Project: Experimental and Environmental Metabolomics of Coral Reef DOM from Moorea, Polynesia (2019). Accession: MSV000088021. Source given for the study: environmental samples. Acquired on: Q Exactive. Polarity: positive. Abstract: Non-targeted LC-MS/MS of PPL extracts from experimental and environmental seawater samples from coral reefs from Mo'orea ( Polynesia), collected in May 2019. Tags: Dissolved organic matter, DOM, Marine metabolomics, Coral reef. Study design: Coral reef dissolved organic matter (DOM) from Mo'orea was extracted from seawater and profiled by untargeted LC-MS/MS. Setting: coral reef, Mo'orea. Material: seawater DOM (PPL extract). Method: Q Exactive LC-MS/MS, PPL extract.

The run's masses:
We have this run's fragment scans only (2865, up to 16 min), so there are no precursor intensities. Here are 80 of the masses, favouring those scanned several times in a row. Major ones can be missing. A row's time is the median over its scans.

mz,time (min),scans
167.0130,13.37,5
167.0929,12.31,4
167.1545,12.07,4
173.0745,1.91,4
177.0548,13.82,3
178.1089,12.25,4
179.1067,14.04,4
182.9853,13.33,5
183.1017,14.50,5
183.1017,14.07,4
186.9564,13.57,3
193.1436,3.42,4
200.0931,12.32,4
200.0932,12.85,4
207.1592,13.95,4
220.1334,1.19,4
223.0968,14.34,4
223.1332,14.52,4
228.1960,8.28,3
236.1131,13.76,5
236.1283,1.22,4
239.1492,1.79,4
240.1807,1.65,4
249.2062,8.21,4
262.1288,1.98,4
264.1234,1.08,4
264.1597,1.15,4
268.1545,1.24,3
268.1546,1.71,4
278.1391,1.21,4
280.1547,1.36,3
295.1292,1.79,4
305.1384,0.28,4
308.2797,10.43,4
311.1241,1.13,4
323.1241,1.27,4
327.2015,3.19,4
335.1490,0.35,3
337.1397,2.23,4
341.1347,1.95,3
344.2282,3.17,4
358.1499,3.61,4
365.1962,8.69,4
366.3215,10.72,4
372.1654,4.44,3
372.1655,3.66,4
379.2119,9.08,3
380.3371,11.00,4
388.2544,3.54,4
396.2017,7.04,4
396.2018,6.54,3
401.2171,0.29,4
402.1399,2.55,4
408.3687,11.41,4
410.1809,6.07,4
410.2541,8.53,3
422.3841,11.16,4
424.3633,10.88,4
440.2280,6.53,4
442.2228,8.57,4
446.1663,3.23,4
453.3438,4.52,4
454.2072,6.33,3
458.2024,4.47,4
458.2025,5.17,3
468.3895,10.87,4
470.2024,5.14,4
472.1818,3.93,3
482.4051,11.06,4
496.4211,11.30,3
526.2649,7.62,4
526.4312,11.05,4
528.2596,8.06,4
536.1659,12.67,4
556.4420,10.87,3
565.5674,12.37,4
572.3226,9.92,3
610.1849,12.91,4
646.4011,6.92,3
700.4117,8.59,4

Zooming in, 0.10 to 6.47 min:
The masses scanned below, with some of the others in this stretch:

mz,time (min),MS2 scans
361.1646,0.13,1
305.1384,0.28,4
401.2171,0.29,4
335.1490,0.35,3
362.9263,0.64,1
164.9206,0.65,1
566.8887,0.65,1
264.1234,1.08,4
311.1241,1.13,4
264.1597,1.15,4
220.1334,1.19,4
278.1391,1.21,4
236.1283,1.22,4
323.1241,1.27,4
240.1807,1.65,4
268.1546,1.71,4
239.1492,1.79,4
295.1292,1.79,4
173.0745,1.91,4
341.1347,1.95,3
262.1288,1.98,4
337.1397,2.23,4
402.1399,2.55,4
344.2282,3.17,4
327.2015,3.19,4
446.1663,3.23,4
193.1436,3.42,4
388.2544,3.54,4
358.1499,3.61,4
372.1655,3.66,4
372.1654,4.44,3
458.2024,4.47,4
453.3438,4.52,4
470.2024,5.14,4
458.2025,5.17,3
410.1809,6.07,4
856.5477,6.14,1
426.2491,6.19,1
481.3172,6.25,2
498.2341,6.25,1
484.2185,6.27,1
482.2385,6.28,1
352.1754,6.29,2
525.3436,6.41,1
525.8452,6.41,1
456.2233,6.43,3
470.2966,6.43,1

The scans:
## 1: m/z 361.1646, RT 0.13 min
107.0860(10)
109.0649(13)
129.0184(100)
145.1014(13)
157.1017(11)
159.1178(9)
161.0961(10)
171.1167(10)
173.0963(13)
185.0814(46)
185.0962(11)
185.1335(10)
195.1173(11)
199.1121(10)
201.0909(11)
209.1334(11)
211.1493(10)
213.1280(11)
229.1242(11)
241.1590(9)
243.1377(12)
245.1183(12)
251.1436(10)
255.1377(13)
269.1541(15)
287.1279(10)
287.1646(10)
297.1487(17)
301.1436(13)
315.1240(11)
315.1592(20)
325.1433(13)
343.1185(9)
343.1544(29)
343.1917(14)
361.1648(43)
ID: Likely formula C20H24O6 ([M+H]+, ion C20H25O6+).
Fragment ions:
107.0860 C8H11+
109.0649 C7H9O+
129.0184 C5H5O4+
145.1014 C11H13+
157.1017 C12H13+
159.1178 C12H15+
161.0961 C11H13O+
171.1167 C13H15+
173.0963 C12H13O+
185.0814 C9H13O4+
185.0962 C13H13O+
185.1335 C14H17+
195.1173 C15H15+
199.1121 C14H15O+
201.0909 C13H13O2+
209.1334 C16H17+
211.1493 C16H19+
213.1280 C15H17O+
241.1590 C17H21O+
243.1377 C16H19O2+
245.1183 C15H17O3+
251.1436 C18H19O+
255.1377 C17H19O2+
269.1541 C18H21O2+ (loss of C2H4O4)
287.1279 C17H19O4+ (loss of C3H6O2)
287.1646 C18H23O3+ (loss of C2H2O3)
297.1487 C19H21O3+ (loss of CH2O2 + H2O)
301.1436 C18H21O4+ (loss of C2H4O2)
315.1240 C18H19O5+ (loss of C2H6O)
315.1592 C19H23O4+ (loss of CH2O2)
325.1433 C20H21O4+ (loss of 2 H2O)
343.1544 C20H23O5+ (loss of H2O)
361.1648 C20H25O6+ (precursor)

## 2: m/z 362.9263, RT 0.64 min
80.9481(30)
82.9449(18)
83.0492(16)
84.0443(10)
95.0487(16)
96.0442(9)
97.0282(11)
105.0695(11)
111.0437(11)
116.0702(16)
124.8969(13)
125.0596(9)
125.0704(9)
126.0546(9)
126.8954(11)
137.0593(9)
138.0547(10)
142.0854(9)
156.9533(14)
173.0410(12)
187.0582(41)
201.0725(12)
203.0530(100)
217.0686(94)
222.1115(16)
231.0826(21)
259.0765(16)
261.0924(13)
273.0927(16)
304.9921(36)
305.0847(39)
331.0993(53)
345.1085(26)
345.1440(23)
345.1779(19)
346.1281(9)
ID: Reads as salt cluster ion. This scan alone may not settle the call.

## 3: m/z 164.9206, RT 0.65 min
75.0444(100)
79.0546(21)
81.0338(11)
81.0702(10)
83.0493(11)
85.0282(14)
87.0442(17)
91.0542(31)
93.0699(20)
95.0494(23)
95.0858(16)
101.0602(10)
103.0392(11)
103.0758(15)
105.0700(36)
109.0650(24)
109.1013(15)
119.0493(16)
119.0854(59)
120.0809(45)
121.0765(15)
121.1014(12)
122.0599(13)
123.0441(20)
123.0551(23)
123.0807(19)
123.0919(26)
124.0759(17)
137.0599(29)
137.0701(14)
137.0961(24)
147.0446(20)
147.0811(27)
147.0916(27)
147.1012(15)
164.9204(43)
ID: No confident formula. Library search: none.

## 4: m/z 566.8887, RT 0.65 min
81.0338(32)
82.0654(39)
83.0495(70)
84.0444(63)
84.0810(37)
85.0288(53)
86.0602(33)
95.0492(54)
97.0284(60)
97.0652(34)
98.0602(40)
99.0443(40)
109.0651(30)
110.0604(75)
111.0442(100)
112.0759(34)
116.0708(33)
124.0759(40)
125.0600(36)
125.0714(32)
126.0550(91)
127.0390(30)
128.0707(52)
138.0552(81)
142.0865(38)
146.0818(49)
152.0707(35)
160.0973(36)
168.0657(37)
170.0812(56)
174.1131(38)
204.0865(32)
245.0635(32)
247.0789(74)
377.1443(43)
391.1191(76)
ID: Reads as salt cluster ion. This scan alone may not settle the call.

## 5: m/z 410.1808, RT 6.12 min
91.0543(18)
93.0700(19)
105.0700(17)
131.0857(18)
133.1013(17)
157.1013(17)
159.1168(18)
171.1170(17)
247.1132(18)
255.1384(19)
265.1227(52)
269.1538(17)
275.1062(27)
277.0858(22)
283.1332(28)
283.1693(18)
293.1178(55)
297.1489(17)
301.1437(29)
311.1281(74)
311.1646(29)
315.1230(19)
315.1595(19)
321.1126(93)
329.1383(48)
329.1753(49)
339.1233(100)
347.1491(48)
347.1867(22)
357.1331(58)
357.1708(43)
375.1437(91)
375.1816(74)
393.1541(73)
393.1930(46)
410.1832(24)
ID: Likely formula C20H24O8 ([M+NH4]+, ion C20H28NO8+).
Fragment ions:
91.0543 C7H7+
93.0700 C7H9+
105.0700 C8H9+
131.0857 C10H11+
133.1013 C10H13+
157.1013 C12H13+
159.1168 C12H15+
171.1170 C13H15+
255.1384 C17H19O2+
265.1227 C18H17O2+
269.1538 C18H21O2+
275.1062 C19H15O2+
277.0858 C18H13O3+
283.1332 C18H19O3+
283.1693 C19H23O2+
293.1178 C19H17O3+
297.1489 C19H21O3+
301.1437 C18H21O4+
311.1281 C19H19O4+
315.1230 C18H19O5+
315.1595 C19H23O4+ (loss of CH5NO4)
321.1126 C20H17O4+
329.1383 C19H21O5+
339.1233 C20H19O5+
347.1491 C19H23O6+ (loss of CH5NO2)
357.1331 C20H21O6+ (loss of 2 H2O + NH3)
375.1437 C20H23O7+ (loss of H2O + NH3)
393.1541 C20H25O8+ (loss of NH3)
410.1832 C20H28NO8+ (precursor)

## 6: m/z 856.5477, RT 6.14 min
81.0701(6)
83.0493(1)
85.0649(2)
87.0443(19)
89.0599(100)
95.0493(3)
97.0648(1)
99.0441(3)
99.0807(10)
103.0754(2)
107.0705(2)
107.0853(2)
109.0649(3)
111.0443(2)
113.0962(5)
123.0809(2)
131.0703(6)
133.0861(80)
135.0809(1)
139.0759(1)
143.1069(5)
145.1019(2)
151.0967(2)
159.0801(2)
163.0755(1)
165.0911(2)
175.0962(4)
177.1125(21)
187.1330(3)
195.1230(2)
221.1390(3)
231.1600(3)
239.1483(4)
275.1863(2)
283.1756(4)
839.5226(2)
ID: Ion formula probably C38H82NO19+. Likely class: Organooxygen compounds.
Fragment ions:
81.0701 C6H9+
87.0443 C4H7O2+
89.0599 C4H9O2+
99.0807 C6H11O+
113.0962 C7H13O+
131.0703 C6H11O3+
133.0861 C6H13O3+
143.1069 C8H15O2+
177.1125 C8H17O4+
239.1483 C10H23O6+
Candidates for C38H78O19 [M+NH4]+, with the chance of each:
CCC(CO)(COCCOCCOCCOCCOCCOCCOCCOCCO)COCCOCCOCCOCCOCCOCCOCCOCCO (in silico) (8%)
OCCOCCOCCOCCOCCOCCOCCOCCOCCCCOCCOCCOCCOCCOCCOCCOCCOCCOCCO (4%)
something else (88%)

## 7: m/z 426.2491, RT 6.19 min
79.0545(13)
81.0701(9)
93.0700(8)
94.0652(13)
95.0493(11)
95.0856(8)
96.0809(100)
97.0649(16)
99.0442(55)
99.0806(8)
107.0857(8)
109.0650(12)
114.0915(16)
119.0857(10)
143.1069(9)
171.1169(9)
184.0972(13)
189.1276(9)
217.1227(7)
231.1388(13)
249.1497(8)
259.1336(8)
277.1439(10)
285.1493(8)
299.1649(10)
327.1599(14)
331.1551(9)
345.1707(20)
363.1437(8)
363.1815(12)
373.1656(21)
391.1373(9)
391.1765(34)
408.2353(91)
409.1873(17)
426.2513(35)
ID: Ion formula probably C22H36NO7+. This scan alone may not settle the call.
Fragment ions:
79.0545 C6H7+
81.0701 C6H9+
93.0700 C7H9+
94.0652 C6H8N+
95.0493 C6H7O+
95.0856 C7H11+
96.0809 C6H10N+
97.0649 C6H9O+
99.0442 C5H7O2+
99.0806 C6H11O+
107.0857 C8H11+
109.0650 C7H9O+
114.0915 C6H12NO+
119.0857 C9H11+
143.1069 C8H15O2+
171.1169 C13H15+
184.0972 C9H14NO3+
189.1276 C13H17O+
217.1227 C14H17O2+
231.1388 C15H19O2+
249.1497 C15H21O3+
277.1439 C16H21O4+
299.1649 C19H23O3+
327.1599 C20H23O4+
331.1551 C19H23O5+
345.1707 C20H25O5+
363.1815 C20H27O6+
426.2513 C22H36NO7+ (precursor)

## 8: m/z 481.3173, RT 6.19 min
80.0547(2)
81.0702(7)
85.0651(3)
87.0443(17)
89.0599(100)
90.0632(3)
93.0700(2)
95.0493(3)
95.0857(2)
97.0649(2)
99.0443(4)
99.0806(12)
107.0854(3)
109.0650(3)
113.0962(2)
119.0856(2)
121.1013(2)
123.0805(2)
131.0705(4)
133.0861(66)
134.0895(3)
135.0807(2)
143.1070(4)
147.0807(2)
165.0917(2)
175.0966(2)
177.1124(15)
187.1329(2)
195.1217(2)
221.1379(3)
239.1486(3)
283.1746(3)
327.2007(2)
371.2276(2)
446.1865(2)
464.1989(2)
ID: Low-mass fragments fit 133.0861 C6H13O3+, 99.0806 C6H11O+, 89.0599 C4H9O2+, 87.0443 C4H7O2+, 81.0702 C6H9+. Commonly read as 133.0861 (polyethylene glycol unit), 89.0599 (polyethylene glycol unit), though other structures fit. Ranked ion formulas (unconfirmed): C27H45O7+, score 0.21. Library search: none.

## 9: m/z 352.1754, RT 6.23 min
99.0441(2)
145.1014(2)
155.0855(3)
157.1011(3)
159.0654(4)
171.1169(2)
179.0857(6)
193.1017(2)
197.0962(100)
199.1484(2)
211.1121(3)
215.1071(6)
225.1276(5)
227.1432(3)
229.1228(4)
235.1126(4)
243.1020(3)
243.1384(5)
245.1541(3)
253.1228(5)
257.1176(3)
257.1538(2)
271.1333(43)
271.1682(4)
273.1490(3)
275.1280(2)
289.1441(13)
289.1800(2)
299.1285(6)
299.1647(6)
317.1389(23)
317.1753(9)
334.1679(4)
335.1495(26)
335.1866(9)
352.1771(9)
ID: Likely formula C18H22O6 ([M+NH4]+, ion C18H26NO6+).
Fragment ions:
179.0857 C14H11+
215.1071 C14H15O2+
225.1276 C16H17O+
243.1384 C16H19O2+
253.1228 C17H17O2+
271.1333 C17H19O3+
289.1441 C17H21O4+ (loss of CH5NO2)
299.1285 C18H19O4+ (loss of 2 H2O + NH3)
317.1389 C18H21O5+ (loss of H2O + NH3)
335.1495 C18H23O6+ (loss of NH3)
352.1771 C18H26NO6+ (precursor)

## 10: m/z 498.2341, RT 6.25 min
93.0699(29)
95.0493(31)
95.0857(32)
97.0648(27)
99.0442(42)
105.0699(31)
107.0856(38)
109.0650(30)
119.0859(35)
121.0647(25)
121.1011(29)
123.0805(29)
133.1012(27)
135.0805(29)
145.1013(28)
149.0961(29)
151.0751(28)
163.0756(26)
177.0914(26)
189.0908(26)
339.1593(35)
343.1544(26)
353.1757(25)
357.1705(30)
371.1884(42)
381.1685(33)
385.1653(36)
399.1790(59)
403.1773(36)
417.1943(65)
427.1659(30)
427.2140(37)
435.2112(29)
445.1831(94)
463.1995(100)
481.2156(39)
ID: The ion is C24H36NO10+.
Fragment ions:
93.0699 C7H9+
95.0493 C6H7O+
95.0857 C7H11+
97.0648 C6H9O+
99.0442 C5H7O2+
105.0699 C8H9+
107.0856 C8H11+
109.0650 C7H9O+
119.0859 C9H11+
121.0647 C8H9O+
121.1011 C9H13+
123.0805 C8H11O+
133.1012 C10H13+
135.0805 C9H11O+
145.1013 C11H13+
149.0961 C10H13O+
151.0751 C9H11O2+
163.0756 C10H11O2+
177.0914 C11H13O2+
189.0908 C12H13O2+
339.1593 C21H23O4+
353.1757 C22H25O4+
357.1705 C21H25O5+
385.1653 C22H25O6+
435.2112 C19H33NO10+•

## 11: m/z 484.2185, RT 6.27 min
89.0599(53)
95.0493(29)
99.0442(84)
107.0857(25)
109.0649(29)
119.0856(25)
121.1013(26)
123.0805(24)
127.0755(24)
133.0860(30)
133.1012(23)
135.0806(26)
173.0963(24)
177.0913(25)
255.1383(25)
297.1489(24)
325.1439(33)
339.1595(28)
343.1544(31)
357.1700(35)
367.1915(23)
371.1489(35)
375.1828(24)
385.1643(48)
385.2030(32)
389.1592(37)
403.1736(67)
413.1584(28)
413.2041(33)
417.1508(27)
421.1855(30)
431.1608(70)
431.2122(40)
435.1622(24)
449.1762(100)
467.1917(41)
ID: The ion is C23H34NO10+.
Fragment ions:
89.0599 C4H9O2+
95.0493 C6H7O+
99.0442 C5H7O2+
107.0857 C8H11+
109.0649 C7H9O+
119.0856 C9H11+
121.1013 C9H13+
123.0805 C8H11O+
127.0755 C7H11O2+
133.0860 C6H13O3+
133.1012 C10H13+
135.0806 C9H11O+
173.0963 C12H13O+
177.0913 C11H13O2+
255.1383 C17H19O2+
325.1439 C20H21O4+
339.1595 C21H23O4+
343.1544 C20H23O5+
357.1700 C21H25O5+
371.1489 C21H23O6+
385.1643 C22H25O6+
389.1592 C21H25O7+
413.2041 C20H31NO8+•
421.1855 C22H29O8+ (loss of CH5NO2)
467.1917 C23H31O10+ (loss of NH3)

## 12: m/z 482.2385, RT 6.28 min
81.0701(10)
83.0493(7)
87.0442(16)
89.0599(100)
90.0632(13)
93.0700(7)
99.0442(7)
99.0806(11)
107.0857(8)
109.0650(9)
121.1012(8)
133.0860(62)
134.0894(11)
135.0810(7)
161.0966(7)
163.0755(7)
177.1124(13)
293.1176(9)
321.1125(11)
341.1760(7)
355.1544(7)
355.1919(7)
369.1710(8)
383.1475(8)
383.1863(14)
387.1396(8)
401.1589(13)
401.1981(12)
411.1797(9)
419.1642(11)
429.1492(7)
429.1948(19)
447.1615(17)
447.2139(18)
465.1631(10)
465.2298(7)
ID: Ion formula probably C24H36NO9+.
Fragment ions:
81.0701 C6H9+
83.0493 C5H7O+
87.0442 C4H7O2+
89.0599 C4H9O2+
93.0700 C7H9+
99.0442 C5H7O2+
99.0806 C6H11O+
107.0857 C8H11+
109.0650 C7H9O+
121.1012 C9H13+
133.0860 C6H13O3+
135.0810 C9H11O+
161.0966 C11H13O+
163.0755 C10H11O2+
177.1124 C8H17O4+
341.1760 C21H25O4+
355.1544 C21H23O5+
369.1710 C22H25O5+
383.1863 C23H27O5+
401.1589 C22H25O7+
411.1797 C24H27O6+

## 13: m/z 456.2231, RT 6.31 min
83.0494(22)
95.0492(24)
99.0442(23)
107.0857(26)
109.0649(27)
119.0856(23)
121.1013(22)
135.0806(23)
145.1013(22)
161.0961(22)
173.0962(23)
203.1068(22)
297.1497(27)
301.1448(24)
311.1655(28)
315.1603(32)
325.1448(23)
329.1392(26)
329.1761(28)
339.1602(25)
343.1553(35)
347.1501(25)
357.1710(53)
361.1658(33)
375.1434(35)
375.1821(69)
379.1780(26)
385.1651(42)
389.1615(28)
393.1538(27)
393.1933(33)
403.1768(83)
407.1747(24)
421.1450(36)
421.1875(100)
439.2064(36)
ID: Likely formula C22H30O9 ([M+NH4]+, ion C22H34NO9+).
Fragment ions:
83.0494 C5H7O+
95.0492 C6H7O+
99.0442 C5H7O2+
107.0857 C8H11+
109.0649 C7H9O+
119.0856 C9H11+
121.1013 C9H13+
135.0806 C9H11O+
145.1013 C11H13+
161.0961 C11H13O+
173.0962 C12H13O+
203.1068 C13H15O2+
297.1497 C19H21O3+
311.1655 C20H23O3+
315.1603 C19H23O4+
329.1392 C19H21O5+
339.1602 C21H23O4+
343.1553 C20H23O5+
347.1501 C19H23O6+
357.1710 C21H25O5+
361.1658 C20H25O6+
375.1434 C20H23O7+
385.1651 C22H25O6+
393.1538 C20H25O8+

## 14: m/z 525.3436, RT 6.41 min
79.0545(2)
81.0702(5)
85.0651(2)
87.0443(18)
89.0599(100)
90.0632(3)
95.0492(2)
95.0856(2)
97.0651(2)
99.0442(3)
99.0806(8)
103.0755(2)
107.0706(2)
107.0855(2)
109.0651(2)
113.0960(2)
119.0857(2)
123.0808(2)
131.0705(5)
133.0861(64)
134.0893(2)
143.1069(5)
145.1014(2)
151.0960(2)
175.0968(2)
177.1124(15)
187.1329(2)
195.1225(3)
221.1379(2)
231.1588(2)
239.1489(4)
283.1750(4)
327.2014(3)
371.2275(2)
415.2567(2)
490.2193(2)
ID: Low-mass fragments fit 133.0861 C6H13O3+, 99.0806 C6H11O+, 89.0599 C4H9O2+, 87.0443 C4H7O2+, 81.0702 C6H9+. Commonly read as 133.0861 (polyethylene glycol unit), 89.0599 (polyethylene glycol unit), though other structures fit. Ranked ion formulas (unconfirmed): C29H49O8+, score 0.32. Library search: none.

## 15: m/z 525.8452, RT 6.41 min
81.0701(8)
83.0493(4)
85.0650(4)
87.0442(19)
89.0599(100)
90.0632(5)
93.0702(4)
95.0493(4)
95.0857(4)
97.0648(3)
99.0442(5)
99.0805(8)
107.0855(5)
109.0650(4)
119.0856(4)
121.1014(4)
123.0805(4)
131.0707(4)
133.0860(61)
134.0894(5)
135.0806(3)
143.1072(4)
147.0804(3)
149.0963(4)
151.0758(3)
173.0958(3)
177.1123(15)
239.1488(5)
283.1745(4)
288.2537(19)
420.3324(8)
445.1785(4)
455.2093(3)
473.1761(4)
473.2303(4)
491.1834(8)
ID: Low-mass fragments fit 133.0860 C6H13O3+, 107.0855 C8H11+, 99.0805 C6H11O+, 99.0442 C5H7O2+, 89.0599 C4H9O2+, 87.0442 C4H7O2+, 81.0701 C6H9+. Commonly read as 133.0860 (polyethylene glycol unit), 89.0599 (polyethylene glycol unit), though other structures fit. No confident formula. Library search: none.

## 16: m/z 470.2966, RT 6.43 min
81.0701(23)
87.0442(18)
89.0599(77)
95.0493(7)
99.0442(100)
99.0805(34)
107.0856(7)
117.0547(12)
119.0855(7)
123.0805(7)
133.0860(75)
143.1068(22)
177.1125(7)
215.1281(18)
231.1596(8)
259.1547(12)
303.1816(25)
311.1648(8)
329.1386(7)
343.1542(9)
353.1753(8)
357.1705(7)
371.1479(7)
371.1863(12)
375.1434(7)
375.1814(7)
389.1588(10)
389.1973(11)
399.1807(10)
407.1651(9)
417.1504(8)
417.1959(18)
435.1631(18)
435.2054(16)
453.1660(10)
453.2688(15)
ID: Likely formula C21H40O10 ([M+NH4]+, ion C21H44NO10+).
Fragment ions:
81.0701 C6H9+
87.0442 C4H7O2+
89.0599 C4H9O2+
95.0493 C6H7O+
99.0442 C5H7O2+
99.0805 C6H11O+
107.0856 C8H11+
117.0547 C5H9O3+
119.0855 C9H11+
123.0805 C8H11O+
133.0860 C6H13O3+
143.1068 C8H15O2+
177.1125 C8H17O4+
215.1281 C11H19O4+
231.1596 C12H23O4+
453.2688 C21H41O10+ (loss of NH3)

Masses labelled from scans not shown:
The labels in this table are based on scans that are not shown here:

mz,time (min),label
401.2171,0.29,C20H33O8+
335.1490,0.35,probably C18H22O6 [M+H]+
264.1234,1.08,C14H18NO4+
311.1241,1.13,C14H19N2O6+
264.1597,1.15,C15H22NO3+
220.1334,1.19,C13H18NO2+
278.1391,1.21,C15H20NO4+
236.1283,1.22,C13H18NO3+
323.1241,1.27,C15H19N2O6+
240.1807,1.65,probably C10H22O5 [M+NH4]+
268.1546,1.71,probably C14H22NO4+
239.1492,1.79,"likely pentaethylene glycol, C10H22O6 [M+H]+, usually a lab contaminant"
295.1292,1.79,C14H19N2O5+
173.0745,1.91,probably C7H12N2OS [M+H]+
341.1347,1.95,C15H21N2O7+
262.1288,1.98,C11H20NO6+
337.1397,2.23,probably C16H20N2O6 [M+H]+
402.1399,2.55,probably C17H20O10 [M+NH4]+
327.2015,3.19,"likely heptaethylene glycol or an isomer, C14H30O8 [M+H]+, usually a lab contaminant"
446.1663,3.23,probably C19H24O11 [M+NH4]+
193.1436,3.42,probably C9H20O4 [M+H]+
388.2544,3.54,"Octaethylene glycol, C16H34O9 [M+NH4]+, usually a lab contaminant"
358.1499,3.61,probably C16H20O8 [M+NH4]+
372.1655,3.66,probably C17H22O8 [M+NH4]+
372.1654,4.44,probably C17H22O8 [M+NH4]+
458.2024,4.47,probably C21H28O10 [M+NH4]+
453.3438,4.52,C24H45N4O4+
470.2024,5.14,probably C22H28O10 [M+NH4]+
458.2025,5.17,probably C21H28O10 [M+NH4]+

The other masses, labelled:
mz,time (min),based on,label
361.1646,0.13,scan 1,probably C20H24O6 [M+H]+
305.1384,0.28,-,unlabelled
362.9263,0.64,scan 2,probably a salt cluster ion
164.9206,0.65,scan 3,unlabelled
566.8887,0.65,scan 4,probably a salt cluster ion
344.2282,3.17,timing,"probably [M+NH4]+ of the molecule that gives 327.2015 (likely heptaethylene glycol or an isomer), usually a lab contaminant"
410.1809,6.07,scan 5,probably C20H24O8 [M+NH4]+
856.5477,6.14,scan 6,"tentatively C38H82NO19+, in a PEG-type series, so probably a contaminant"
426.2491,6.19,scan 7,tentatively C22H36NO7+
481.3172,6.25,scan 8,unlabelled
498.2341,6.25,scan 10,C24H36NO10+
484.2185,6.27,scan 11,C23H34NO10+
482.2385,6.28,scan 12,tentatively C24H36NO9+
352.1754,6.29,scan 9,probably C18H22O6 [M+NH4]+
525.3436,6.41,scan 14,unlabelled
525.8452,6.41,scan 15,unlabelled
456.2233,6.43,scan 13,probably C22H30O9 [M+NH4]+
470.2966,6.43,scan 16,"probably C21H40O10 [M+NH4]+, in a PEG-type series, so probably a contaminant"

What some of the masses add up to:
- At 3.19 min, 2 masses probably come from one molecule, likely heptaethylene glycol or an isomer (C14H30O8), usually a lab contaminant: 327.2015 [M+H]+ and 344.2282 [M+NH4]+.